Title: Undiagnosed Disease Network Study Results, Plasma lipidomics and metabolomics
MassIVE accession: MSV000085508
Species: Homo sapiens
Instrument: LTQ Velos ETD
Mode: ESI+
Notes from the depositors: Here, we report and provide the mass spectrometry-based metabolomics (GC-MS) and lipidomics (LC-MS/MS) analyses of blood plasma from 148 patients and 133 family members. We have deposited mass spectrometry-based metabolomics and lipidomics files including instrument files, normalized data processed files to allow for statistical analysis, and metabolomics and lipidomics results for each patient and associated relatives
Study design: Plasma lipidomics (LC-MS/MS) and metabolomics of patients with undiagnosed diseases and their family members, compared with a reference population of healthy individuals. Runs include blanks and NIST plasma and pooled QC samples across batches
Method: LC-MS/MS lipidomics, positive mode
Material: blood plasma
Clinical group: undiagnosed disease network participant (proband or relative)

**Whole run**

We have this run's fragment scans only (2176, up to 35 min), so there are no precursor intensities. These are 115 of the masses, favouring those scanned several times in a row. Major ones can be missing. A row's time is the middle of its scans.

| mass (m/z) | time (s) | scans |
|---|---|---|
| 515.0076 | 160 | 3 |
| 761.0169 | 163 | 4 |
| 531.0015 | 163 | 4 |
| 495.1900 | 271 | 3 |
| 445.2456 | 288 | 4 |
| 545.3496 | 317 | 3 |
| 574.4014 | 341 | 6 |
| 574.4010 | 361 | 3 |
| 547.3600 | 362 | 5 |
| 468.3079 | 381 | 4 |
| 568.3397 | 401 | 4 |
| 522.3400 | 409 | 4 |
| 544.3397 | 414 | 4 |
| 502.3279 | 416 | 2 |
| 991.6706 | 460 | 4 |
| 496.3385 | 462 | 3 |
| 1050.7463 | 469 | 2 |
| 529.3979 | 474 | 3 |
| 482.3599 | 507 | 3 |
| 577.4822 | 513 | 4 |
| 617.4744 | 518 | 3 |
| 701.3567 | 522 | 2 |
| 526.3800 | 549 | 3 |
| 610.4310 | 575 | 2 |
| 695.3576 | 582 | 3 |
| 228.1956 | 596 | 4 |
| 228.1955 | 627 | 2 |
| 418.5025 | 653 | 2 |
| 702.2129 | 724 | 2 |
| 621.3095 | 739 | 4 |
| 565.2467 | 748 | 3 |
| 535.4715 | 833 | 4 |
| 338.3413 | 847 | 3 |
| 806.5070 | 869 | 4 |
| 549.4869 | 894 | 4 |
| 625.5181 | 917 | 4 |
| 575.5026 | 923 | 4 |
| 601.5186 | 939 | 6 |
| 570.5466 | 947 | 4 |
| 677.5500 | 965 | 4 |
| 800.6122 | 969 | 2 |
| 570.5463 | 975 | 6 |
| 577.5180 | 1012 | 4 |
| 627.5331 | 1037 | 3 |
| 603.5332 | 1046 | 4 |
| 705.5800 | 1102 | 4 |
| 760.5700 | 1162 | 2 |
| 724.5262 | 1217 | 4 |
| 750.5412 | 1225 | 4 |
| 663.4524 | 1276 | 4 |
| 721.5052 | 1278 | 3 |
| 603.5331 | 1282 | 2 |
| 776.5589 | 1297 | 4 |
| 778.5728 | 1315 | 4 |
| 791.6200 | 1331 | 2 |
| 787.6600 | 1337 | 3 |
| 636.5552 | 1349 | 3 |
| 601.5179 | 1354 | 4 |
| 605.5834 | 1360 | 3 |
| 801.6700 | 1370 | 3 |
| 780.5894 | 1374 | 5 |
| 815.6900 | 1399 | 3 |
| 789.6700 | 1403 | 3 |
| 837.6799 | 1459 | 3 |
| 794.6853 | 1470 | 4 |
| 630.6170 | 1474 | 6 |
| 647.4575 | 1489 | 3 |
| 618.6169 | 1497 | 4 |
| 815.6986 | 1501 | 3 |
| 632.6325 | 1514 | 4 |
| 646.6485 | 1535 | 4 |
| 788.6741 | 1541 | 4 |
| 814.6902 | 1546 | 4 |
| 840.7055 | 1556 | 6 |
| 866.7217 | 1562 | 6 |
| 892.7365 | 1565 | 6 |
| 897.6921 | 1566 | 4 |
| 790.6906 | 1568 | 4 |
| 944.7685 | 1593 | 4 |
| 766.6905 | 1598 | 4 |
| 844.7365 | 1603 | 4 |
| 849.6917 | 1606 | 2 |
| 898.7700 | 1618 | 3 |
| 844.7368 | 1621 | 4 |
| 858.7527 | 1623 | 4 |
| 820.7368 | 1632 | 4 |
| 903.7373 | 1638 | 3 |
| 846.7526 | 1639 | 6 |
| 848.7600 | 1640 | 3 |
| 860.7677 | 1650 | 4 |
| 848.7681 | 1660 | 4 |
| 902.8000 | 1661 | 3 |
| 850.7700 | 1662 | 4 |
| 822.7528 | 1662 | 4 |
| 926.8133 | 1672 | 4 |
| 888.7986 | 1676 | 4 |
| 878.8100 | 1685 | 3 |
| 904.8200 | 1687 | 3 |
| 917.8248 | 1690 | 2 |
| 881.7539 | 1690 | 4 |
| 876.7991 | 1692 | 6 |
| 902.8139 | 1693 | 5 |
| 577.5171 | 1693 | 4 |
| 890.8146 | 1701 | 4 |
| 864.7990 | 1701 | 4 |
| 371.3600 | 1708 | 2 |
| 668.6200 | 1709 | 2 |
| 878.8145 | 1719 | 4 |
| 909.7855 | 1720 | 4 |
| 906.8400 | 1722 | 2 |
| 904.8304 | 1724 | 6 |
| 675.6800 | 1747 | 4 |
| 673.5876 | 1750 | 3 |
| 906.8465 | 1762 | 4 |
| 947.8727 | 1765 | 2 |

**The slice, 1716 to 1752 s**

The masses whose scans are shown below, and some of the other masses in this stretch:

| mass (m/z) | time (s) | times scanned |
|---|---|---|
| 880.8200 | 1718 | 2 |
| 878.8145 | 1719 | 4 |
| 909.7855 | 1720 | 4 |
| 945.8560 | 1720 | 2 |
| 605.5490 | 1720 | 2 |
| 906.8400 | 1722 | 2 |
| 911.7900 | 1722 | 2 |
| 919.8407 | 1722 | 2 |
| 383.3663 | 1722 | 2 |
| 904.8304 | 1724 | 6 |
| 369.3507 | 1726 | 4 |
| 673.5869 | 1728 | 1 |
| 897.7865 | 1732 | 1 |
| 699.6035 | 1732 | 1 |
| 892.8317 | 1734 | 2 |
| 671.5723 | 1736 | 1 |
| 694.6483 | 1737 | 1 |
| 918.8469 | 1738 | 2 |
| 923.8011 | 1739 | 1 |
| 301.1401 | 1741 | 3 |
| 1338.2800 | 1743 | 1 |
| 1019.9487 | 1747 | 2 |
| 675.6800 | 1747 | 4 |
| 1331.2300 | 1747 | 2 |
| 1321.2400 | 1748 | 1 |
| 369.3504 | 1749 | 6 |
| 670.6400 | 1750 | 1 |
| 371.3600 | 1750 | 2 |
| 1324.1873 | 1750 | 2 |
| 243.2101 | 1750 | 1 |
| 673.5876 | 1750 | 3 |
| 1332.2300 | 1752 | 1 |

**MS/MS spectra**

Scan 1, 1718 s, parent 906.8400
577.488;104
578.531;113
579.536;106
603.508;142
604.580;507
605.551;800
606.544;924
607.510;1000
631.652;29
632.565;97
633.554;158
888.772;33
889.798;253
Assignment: Best ion formula, uncertain: C57H110NO6+. What was isolated is the M+2 isotope of that ion.

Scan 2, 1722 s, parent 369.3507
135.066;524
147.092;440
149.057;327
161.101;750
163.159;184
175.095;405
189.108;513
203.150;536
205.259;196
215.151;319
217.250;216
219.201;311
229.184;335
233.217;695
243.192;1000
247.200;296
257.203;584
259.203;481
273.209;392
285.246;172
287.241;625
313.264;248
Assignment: The ion is C27H45+. A better scan would help confirm this. Some main peaks are unassigned, so the spectrum may be mixed.

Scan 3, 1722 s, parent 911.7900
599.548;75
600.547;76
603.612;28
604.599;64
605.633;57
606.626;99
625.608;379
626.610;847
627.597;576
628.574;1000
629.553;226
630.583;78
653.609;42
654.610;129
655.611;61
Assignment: Best ion formula, uncertain: C57H106NaO6+. What was isolated is the M+2 isotope of that ion.

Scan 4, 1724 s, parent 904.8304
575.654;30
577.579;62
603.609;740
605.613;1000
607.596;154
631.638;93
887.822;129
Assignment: Best ion formula, uncertain: C57H110NO6+.

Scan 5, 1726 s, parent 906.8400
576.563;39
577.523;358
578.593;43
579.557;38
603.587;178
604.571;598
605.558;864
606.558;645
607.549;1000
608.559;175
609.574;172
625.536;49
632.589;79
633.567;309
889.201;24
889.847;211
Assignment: Best ion formula, uncertain: C57H110NO6+. What was isolated is the M+2 isotope of that ion.

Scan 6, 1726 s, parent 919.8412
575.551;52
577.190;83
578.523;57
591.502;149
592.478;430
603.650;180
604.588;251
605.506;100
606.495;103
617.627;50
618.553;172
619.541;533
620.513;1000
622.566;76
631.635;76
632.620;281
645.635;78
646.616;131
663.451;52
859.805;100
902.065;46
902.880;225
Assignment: Best ion formula, uncertain: C57H111N2O6+. This ion alone may not settle the call.
Peak formulas, by exact mass: 575.551 = C37H71N2O2+ | 606.495 = C36H66N2O5+• | 619.541 = C38H71N2O4+ | 620.513 = C37H68N2O5+•

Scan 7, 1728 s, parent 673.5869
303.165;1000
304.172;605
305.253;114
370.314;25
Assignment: The ion is C45H78NaO2+. A better scan would help confirm this.

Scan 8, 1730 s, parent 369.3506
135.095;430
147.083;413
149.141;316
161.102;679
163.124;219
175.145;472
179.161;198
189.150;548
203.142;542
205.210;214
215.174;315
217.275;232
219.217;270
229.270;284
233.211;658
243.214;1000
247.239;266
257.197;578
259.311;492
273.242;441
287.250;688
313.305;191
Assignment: Best ion formula, uncertain: C27H45+. A better scan would help confirm this. Some main peaks are unassigned, so the spectrum may be mixed.

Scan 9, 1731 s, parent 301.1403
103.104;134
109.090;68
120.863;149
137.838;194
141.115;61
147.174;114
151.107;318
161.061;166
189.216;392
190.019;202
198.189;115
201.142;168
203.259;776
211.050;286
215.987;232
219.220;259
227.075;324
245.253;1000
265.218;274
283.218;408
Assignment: Best ion formula, uncertain: C16H22NaO4+. A better scan would help confirm this.

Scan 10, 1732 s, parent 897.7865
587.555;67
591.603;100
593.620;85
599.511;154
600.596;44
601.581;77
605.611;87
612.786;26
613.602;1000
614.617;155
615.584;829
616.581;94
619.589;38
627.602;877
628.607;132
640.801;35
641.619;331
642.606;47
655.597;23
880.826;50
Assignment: Best ion formula, uncertain: C56H106NaO6+. A better scan would help confirm this.

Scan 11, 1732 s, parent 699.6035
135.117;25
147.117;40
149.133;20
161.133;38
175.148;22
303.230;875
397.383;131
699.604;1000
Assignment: Likely SE 29:1/18:2, CCCCCC=CCC=CCCCCCCCC(=O)OC1CCC2(C)C(=CCC3C2CCC2(C)C(C(C)CCC(CC)C(C)C)CCC32)C1 or a close isomer (C47H80O2, [M+Na]+).
Peak formulas, by exact mass: 147.117 = C11H15+ | 161.133 = C12H17+ | 303.230 = C18H32NaO2+ | 397.383 = C29H49+ | 699.604 = precursor

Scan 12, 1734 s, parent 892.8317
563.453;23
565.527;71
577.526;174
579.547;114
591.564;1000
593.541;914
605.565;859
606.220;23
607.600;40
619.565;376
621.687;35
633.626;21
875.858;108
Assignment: Best ion formula, uncertain: C56H110NO6+. A better scan would help confirm this.

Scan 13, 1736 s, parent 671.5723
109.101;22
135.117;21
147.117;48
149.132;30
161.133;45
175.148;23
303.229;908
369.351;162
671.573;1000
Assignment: Tentatively the lipid CE 18:2 (C45H76O2, [M+Na]+).
Peak formulas, by exact mass: 147.117 = C11H15+ | 161.133 = C12H17+ | 303.229 = C18H32NaO2+ | 369.351 = C27H45+ | 671.573 = precursor

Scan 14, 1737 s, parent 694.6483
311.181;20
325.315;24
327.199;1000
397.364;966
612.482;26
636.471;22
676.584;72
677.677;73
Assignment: Appears at about the same time as scan 11, and together they fit one molecule, C47H80O2, as [M+Na]+ there and [M+NH4]+ here. So this ion is probably C47H84NO2+.

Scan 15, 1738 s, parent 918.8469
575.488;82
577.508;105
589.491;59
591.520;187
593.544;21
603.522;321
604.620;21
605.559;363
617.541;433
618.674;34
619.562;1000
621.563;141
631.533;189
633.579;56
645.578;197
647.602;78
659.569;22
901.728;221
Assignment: The ion is C58H112NO6+.

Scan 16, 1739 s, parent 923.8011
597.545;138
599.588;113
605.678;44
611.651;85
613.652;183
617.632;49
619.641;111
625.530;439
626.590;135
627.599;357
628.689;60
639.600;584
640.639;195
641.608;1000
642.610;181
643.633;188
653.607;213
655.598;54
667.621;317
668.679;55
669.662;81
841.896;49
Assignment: Best ion formula, uncertain: C60H107O6+. A better scan would help confirm this.

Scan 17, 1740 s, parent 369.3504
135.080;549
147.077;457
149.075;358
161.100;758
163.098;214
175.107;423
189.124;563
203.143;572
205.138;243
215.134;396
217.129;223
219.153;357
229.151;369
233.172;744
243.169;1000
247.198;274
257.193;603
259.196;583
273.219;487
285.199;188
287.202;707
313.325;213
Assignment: The ion is C27H45+. A better scan would help confirm this. Some main peaks are unassigned, so the spectrum may be mixed.

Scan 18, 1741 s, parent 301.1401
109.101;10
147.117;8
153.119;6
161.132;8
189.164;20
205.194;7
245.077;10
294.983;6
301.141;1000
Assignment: C16H22NaO4+; most likely C16H22O4 as [M+Na]+. No structure assigned.
Peak formulas, by exact mass: 109.101 = C8H13+ | 147.117 = C11H15+ | 161.132 = C12H17+ | 189.164 = C14H21+ | 245.077 = C12H14NaO4+ | 301.141 = precursor
Possible structures for C16H22O4 [M+Na]+ (probability): Dibutyl phthalate, CCCCOC(=O)c1ccccc1C(=O)OCCCC 0.46 | other 0.54

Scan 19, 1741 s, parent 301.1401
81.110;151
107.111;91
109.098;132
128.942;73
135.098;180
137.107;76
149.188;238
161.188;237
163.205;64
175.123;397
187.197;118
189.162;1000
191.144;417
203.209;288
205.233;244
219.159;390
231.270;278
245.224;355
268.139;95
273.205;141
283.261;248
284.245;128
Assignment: Best ion formula, uncertain: C16H22NaO4+. Some main peaks are unassigned, so the spectrum may be mixed.

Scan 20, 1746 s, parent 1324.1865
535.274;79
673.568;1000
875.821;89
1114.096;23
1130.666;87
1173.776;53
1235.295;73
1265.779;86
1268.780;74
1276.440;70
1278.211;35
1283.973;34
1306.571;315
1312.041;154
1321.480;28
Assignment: The ion is C90H156NaO4+. This ion alone may not settle the call. Some main peaks are unassigned, so the spectrum may be mixed.

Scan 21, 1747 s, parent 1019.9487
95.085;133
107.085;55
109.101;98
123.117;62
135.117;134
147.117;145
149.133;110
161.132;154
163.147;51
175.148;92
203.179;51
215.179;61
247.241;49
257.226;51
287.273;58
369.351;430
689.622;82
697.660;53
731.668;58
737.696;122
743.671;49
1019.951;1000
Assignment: C72H123O2+; most likely C72H122O2 as [M+H]+. No structure assigned. A better scan would help confirm this.
Peak formulas, by exact mass: 95.085 = C7H11+ | 107.085 = C8H11+ | 109.101 = C8H13+ | 123.117 = C9H15+ | 135.117 = C10H15+ | 147.117 = C11H15+ | 149.133 = C11H17+ | 161.132 = C12H17+ | 163.147 = C12H19+ | 175.148 = C13H19+ | 203.179 = C15H23+ | 215.179 = C16H23+ | 257.226 = C19H29+ | 287.273 = C21H35+ | 369.351 = C27H45+ | 689.622 = C48H81O2+ | 731.668 = C51H87O2+ | 737.696 = C54H89+ | 743.671 = C52H87O2+ | 1019.951 = precursor
Possible structures for C72H122O2 [M+H]+ (probability): CC(C)CCCC(C)C1CCC2C3CC=C4CC(CCCCCCCCC=CCCCCCCCC(=O)OC5CCC6(C)C(=CCC7C6CCC6(C)C(C(C)CCCC(C)C)CCC76)C5)CCC4(C)C3CCC12C 0.25 | other 0.75

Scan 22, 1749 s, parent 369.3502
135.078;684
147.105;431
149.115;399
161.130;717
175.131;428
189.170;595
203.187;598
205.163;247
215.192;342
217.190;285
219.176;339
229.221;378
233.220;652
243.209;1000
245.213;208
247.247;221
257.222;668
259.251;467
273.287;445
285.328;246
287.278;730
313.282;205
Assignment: Best ion formula, uncertain: C27H45+. A better scan would help confirm this. Some main peaks are unassigned, so the spectrum may be mixed.

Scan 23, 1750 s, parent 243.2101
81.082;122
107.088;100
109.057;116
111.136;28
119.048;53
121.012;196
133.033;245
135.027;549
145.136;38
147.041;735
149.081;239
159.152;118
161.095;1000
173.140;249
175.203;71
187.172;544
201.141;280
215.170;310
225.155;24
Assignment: The ion is C18H27+. A better scan would help confirm this. Some main peaks are unassigned, so the spectrum may be mixed.

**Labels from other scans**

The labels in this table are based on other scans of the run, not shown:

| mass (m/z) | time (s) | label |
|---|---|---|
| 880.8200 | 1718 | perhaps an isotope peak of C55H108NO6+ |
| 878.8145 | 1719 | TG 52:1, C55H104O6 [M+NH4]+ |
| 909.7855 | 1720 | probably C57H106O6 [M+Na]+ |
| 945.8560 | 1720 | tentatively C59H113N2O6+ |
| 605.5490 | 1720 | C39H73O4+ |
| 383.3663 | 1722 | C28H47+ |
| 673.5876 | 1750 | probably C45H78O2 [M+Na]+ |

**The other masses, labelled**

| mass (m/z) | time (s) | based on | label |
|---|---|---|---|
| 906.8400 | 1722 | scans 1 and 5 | perhaps an isotope peak of C57H110NO6+ |
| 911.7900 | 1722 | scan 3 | perhaps an isotope peak of C57H106NaO6+ |
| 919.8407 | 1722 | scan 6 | tentatively C57H111N2O6+ |
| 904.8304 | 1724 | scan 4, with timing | probably [M+NH4]+ of the molecule that gives 909.7855 (C57H106O6) |
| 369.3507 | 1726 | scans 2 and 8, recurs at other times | probably C27H45+ (the spectrum may be mixed) (perhaps background, or a peak's tail) |
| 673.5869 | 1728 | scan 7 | probably C45H78NaO2+ |
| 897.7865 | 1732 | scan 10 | tentatively C56H106NaO6+ |
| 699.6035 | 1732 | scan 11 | likely SE 29:1/18:2 or an isomer, C47H80O2 [M+Na]+ |
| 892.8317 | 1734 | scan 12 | tentatively C56H110NO6+ |
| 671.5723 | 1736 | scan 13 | tentatively CE 18:2, C45H76O2 [M+Na]+ |
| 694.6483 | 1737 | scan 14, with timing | probably [M+NH4]+ of the molecule that gives 699.6035 (likely SE 29:1/18:2 or an isomer) |
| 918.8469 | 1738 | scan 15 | probably C58H112NO6+ |
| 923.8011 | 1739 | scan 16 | tentatively C60H107O6+ |
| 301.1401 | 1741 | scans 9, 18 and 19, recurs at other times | probably C16H22O4 [M+Na]+ (perhaps background, or a peak's tail) |
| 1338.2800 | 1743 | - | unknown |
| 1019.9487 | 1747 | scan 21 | probably C72H122O2 [M+H]+ |
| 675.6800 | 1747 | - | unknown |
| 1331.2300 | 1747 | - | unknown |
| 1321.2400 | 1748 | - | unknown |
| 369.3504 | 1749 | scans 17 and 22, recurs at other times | probably C27H45+ (the spectrum may be mixed) (perhaps background, or a peak's tail) |
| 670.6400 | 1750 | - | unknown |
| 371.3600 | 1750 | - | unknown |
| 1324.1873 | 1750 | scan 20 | probably C90H156NaO4+ (the spectrum may be mixed) |
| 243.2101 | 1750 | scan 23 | probably C18H27+ (the spectrum may be mixed) |
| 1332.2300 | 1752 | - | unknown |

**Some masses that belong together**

- At 1720 s, 2 masses probably come from one molecule, C57H106O6: 909.7855 [M+Na]+ and 904.8304 [M+NH4]+.
- At 1732 s, 2 masses probably come from one molecule, likely SE 29:1/18:2 or an isomer (C47H80O2): 699.6035 [M+Na]+ and 694.6483 [M+NH4]+.